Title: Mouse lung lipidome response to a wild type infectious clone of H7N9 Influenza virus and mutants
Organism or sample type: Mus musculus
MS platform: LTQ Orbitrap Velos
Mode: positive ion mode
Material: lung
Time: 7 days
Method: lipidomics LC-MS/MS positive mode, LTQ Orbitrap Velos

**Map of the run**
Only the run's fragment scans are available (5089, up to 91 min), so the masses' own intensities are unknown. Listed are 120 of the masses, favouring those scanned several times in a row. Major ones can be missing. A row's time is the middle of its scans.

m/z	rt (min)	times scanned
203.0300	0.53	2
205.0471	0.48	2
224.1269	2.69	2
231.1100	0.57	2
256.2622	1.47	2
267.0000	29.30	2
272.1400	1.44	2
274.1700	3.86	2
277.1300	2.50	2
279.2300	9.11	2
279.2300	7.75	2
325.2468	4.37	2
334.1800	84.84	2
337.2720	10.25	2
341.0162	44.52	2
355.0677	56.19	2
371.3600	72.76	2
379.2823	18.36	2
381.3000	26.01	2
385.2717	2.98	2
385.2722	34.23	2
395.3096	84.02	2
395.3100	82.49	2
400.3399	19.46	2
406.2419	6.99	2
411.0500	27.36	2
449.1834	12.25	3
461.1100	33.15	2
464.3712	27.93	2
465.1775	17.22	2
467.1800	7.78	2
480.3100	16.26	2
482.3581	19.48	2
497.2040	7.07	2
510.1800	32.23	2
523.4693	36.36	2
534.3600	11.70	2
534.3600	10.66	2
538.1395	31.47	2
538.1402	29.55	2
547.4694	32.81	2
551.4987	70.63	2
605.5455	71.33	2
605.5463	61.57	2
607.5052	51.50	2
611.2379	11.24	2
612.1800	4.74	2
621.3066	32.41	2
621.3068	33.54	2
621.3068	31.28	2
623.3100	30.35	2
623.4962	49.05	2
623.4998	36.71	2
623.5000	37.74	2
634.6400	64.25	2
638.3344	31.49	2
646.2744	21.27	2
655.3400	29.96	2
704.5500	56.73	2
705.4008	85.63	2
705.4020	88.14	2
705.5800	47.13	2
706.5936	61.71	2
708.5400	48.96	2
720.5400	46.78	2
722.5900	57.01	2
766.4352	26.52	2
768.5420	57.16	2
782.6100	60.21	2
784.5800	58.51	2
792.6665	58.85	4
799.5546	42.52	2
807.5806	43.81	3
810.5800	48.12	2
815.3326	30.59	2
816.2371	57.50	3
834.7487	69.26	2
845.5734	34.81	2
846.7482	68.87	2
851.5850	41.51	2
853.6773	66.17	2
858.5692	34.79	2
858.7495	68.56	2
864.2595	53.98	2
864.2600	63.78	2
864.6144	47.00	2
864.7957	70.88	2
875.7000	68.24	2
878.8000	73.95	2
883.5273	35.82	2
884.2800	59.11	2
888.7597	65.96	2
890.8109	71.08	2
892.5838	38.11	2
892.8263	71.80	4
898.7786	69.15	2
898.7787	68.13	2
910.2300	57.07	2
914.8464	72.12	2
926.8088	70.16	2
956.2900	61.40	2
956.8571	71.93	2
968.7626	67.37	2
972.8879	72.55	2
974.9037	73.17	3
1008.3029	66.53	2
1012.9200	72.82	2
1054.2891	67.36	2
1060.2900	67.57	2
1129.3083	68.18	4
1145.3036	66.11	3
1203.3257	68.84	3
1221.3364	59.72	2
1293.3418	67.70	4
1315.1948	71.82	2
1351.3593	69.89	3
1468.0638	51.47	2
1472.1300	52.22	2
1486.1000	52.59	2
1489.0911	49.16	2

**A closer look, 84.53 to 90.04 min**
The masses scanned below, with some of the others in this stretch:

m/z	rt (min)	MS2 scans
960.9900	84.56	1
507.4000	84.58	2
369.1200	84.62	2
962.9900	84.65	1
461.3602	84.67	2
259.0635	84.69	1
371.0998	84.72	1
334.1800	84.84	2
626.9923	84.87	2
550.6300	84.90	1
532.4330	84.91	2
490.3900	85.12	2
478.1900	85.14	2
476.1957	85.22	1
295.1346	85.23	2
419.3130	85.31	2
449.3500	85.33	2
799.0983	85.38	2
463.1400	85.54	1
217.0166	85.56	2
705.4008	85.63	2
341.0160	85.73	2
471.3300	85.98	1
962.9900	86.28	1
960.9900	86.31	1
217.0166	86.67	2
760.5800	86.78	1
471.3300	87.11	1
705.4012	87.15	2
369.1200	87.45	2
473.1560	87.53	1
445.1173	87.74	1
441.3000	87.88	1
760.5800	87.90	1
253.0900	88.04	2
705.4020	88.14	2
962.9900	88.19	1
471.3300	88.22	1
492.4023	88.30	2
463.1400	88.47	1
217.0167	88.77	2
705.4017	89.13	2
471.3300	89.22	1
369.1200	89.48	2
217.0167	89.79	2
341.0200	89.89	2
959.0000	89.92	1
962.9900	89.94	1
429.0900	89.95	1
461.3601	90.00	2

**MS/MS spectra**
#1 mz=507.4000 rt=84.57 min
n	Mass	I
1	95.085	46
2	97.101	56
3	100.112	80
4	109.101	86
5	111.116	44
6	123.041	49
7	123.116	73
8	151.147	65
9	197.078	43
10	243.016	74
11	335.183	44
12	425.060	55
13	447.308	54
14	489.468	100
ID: Fragments with one fitting formula: 151.147 C11H19+, 123.116 C9H15+, 111.116 C8H15+, 109.101 C8H13+, 100.112 C6H14N+, 97.101 C7H13+, 95.085 C7H11+.

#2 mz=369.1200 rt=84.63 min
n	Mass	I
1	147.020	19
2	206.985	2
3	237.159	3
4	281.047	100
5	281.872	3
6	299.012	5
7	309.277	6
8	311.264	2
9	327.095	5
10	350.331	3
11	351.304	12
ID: Reads as siloxane background ion. A better scan would help confirm this.

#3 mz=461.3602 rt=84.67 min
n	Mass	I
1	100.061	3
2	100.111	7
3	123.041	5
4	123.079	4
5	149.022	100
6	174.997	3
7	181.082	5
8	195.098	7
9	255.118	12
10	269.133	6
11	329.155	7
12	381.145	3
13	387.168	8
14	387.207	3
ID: Likely formula C29H48O4 ([M+H]+, ion C29H49O4+). Likely class: Benzene and substituted derivatives. A better scan would help confirm this.
Fragment ions: 149.022 C8H5O3+
Candidates for C29H48O4 [M+H]+, with the chance of each: 1-O-decyl 2-O-undecyl benzene-1,2-dicarboxylate, CCCCCCCCCCCOC(=O)c1ccccc1C(=O)OCCCCCCCCCC 13% | 2-henicosoxycarbonylbenzoic acid, CCCCCCCCCCCCCCCCCCCCCOC(=O)c1ccccc1C(=O)O 8% | something else 79%

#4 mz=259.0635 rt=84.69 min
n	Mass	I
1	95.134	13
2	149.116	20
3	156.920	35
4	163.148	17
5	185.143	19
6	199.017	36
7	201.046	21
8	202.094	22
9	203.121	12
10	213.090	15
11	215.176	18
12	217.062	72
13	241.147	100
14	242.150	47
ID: No annotation.

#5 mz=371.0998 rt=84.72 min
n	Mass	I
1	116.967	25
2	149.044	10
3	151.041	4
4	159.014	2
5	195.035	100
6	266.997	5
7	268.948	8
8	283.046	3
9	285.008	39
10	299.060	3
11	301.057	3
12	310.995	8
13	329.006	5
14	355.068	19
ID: Reads as siloxane background ion.

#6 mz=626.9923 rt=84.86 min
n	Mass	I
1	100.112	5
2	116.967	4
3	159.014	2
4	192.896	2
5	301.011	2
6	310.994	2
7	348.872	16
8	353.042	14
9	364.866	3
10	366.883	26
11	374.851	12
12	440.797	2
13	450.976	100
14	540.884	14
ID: Reads as inorganic or metal-containing ion.

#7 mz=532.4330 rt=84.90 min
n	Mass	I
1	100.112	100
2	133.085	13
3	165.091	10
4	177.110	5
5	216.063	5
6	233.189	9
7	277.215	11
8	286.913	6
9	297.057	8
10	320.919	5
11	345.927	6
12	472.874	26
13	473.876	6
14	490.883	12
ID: Tentative composition C33H58NO4+. A better scan would help confirm this.
Fragment ions: 100.112 C6H14N+ | 165.091 C10H13O2+ | 233.189 C16H25O+ | 277.215 C18H29O2+

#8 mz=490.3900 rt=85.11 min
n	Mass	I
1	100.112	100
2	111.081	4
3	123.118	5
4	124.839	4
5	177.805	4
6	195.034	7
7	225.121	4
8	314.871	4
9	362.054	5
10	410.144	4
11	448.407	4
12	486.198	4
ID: Fragments with one fitting formula: 100.112 C6H14N+. Ranked ion formulas (unconfirmed): C27H56NO4S+, score 0.13.

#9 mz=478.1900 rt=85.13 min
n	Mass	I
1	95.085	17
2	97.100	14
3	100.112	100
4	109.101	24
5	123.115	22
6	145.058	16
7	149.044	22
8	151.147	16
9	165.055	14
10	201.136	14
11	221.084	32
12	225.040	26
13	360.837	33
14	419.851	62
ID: Fragments with one fitting formula: 151.147 C11H19+, 109.101 C8H13+, 100.112 C6H14N+, 95.085 C7H11+.

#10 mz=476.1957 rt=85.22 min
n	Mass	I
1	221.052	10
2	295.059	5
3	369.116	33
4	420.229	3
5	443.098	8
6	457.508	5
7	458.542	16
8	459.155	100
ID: Reads as siloxane background ion. A better scan would help confirm this.

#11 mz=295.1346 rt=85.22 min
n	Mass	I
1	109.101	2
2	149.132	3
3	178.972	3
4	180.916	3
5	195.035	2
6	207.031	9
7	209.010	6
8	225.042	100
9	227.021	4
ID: Reads as siloxane background ion.

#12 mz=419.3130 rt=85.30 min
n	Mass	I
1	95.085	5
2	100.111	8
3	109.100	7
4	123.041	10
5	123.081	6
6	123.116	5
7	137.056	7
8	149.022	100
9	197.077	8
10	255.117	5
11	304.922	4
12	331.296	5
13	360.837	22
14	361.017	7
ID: [M+H]+ of C26H42O4; a weak lead is Diisononyl phthalate, CC(C)CCCCCCOC(=O)c1ccccc1C(=O)OCCCCCCC(C)C or something close to it.
Fragment ions: 95.085 C7H11+ | 109.100 C8H13+ | 123.081 C8H11O+ | 123.116 C9H15+ | 149.022 C8H5O3+ | 331.296 C23H39O+
Candidates for C26H42O4 [M+H]+, with the chance of each: Diisononyl phthalate, CC(C)CCCCCCOC(=O)c1ccccc1C(=O)OCCCCCCC(C)C 50% | something else 50%

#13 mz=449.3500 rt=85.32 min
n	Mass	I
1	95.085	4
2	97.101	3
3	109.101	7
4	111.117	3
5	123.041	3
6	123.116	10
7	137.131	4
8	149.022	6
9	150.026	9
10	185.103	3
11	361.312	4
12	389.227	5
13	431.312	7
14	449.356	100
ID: Fragments with one fitting formula: 137.131 C10H17+, 123.116 C9H15+, 111.117 C8H15+, 109.101 C8H13+, 97.101 C7H13+, 95.085 C7H11+.

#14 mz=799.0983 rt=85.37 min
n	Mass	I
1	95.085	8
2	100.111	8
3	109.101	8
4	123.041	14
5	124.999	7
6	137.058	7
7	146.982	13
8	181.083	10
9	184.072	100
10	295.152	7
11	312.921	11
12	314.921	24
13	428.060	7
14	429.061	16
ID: Fragments with one fitting formula: 109.101 C8H13+, 100.111 C6H14N+, 95.085 C7H11+.

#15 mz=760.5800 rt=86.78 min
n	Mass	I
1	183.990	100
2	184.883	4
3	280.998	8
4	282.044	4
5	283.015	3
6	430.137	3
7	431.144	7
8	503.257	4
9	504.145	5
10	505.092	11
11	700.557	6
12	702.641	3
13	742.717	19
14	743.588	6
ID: Tentative composition C42H83NO8P+. Much of the strong signal is not assigned to this ion.

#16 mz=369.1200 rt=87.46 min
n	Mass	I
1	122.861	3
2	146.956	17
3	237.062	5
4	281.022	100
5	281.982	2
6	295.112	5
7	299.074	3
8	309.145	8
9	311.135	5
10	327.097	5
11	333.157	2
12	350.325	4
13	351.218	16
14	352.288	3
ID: Reads as siloxane background ion. A better scan would help confirm this.

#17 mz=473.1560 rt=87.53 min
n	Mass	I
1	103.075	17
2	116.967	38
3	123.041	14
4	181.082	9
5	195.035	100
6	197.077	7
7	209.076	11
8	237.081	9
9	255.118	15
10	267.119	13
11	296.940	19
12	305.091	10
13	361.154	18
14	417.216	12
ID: Fragments with one fitting formula: 103.075 C5H11O2+.

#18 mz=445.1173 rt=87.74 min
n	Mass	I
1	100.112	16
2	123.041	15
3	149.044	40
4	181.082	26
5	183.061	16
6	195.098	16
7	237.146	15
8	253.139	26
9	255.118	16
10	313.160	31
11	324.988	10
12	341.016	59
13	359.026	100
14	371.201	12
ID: Fragments with one fitting formula: 100.112 C6H14N+.

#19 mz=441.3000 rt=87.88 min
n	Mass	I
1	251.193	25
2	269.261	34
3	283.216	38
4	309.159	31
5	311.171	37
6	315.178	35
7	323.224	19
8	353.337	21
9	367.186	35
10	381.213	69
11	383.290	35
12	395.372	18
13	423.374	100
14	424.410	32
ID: Unknown.

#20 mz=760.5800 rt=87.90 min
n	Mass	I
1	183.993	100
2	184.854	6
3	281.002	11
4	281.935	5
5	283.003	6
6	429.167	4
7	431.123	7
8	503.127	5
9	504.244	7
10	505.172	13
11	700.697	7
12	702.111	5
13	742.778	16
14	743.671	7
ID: Likely the lipid PC 34:1 (C42H82NO8P, [M+H]+).

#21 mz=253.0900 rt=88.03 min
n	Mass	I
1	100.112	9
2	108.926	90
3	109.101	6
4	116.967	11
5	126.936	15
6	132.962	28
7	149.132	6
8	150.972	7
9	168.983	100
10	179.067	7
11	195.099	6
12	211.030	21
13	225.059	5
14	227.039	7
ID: Fragments with one fitting formula: 149.132 C11H17+, 109.101 C8H13+.

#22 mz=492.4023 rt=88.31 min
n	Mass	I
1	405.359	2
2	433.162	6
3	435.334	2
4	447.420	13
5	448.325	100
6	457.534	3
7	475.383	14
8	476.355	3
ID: Tentative composition C30H54NO4+. A better scan would help confirm this. Much of the strong signal is not assigned to this ion.

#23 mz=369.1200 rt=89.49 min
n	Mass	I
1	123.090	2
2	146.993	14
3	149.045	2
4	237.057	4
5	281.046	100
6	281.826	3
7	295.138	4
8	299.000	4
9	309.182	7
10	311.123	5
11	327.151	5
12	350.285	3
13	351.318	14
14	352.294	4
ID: Reads as siloxane background ion. A better scan would help confirm this.

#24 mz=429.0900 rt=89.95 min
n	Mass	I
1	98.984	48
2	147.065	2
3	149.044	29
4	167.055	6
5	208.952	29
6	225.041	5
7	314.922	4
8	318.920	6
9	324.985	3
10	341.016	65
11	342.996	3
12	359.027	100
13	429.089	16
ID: Reads as siloxane background ion.

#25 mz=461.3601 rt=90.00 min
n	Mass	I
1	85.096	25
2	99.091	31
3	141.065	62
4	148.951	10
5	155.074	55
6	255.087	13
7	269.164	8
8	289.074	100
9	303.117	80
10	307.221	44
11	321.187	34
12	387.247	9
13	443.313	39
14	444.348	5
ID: Tentative composition C29H49O4+. A better scan would help confirm this. Much of the strong signal is not assigned to this ion.

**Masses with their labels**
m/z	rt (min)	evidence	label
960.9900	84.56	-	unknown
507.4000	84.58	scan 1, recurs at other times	unknown (perhaps background, or a peak's tail)
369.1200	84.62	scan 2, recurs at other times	probably a siloxane background ion (perhaps background, or a peak's tail)
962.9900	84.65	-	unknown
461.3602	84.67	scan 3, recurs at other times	probably C29H48O4 [M+H]+ (perhaps background, or a peak's tail)
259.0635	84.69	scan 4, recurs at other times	unknown (perhaps background, or a peak's tail)
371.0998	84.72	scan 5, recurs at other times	probably a siloxane background ion (perhaps background, or a peak's tail)
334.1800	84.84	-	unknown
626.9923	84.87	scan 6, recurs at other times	probably an inorganic or metal-containing ion (perhaps background, or a peak's tail)
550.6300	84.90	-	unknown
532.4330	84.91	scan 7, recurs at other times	tentatively C33H58NO4+ (perhaps background, or a peak's tail)
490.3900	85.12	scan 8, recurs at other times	unknown (perhaps background, or a peak's tail)
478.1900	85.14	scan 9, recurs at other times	unknown (perhaps background, or a peak's tail)
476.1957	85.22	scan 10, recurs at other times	probably a siloxane background ion (perhaps background, or a peak's tail)
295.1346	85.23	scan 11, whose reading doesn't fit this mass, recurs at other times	unknown (perhaps background, or a peak's tail)
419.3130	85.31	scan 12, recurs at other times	tentatively Diisononyl phthalate or an isomer, C26H42O4 [M+H]+, usually a lab contaminant (perhaps background, or a peak's tail)
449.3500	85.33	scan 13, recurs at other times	unknown (perhaps background, or a peak's tail)
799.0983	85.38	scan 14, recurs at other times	unknown (perhaps background, or a peak's tail)
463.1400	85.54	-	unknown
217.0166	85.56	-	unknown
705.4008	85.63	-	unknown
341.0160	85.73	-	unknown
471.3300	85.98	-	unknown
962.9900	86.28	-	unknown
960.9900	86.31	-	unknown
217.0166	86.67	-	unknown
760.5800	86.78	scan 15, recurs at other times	tentatively C42H83NO8P+ (the spectrum may be mixed) (perhaps background, or a peak's tail)
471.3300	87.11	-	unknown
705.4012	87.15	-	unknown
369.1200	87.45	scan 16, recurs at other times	probably a siloxane background ion (perhaps background, or a peak's tail)
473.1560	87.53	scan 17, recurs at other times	unknown (perhaps background, or a peak's tail)
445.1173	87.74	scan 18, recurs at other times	unknown (perhaps background, or a peak's tail)
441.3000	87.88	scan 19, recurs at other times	unknown (perhaps background, or a peak's tail)
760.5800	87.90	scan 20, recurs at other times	likely PC 34:1, C42H82NO8P [M+H]+ (perhaps background, or a peak's tail)
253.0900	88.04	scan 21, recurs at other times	unknown (perhaps background, or a peak's tail)
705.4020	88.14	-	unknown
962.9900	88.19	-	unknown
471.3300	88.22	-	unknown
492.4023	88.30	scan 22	tentatively C30H54NO4+ (the spectrum may be mixed)
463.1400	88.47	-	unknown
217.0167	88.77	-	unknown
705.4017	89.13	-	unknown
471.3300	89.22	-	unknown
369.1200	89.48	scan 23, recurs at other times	probably a siloxane background ion (perhaps background, or a peak's tail)
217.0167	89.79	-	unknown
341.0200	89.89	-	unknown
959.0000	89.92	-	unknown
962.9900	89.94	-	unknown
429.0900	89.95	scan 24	probably a siloxane background ion
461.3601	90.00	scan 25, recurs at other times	tentatively C29H49O4+ (the spectrum may be mixed) (perhaps background, or a peak's tail)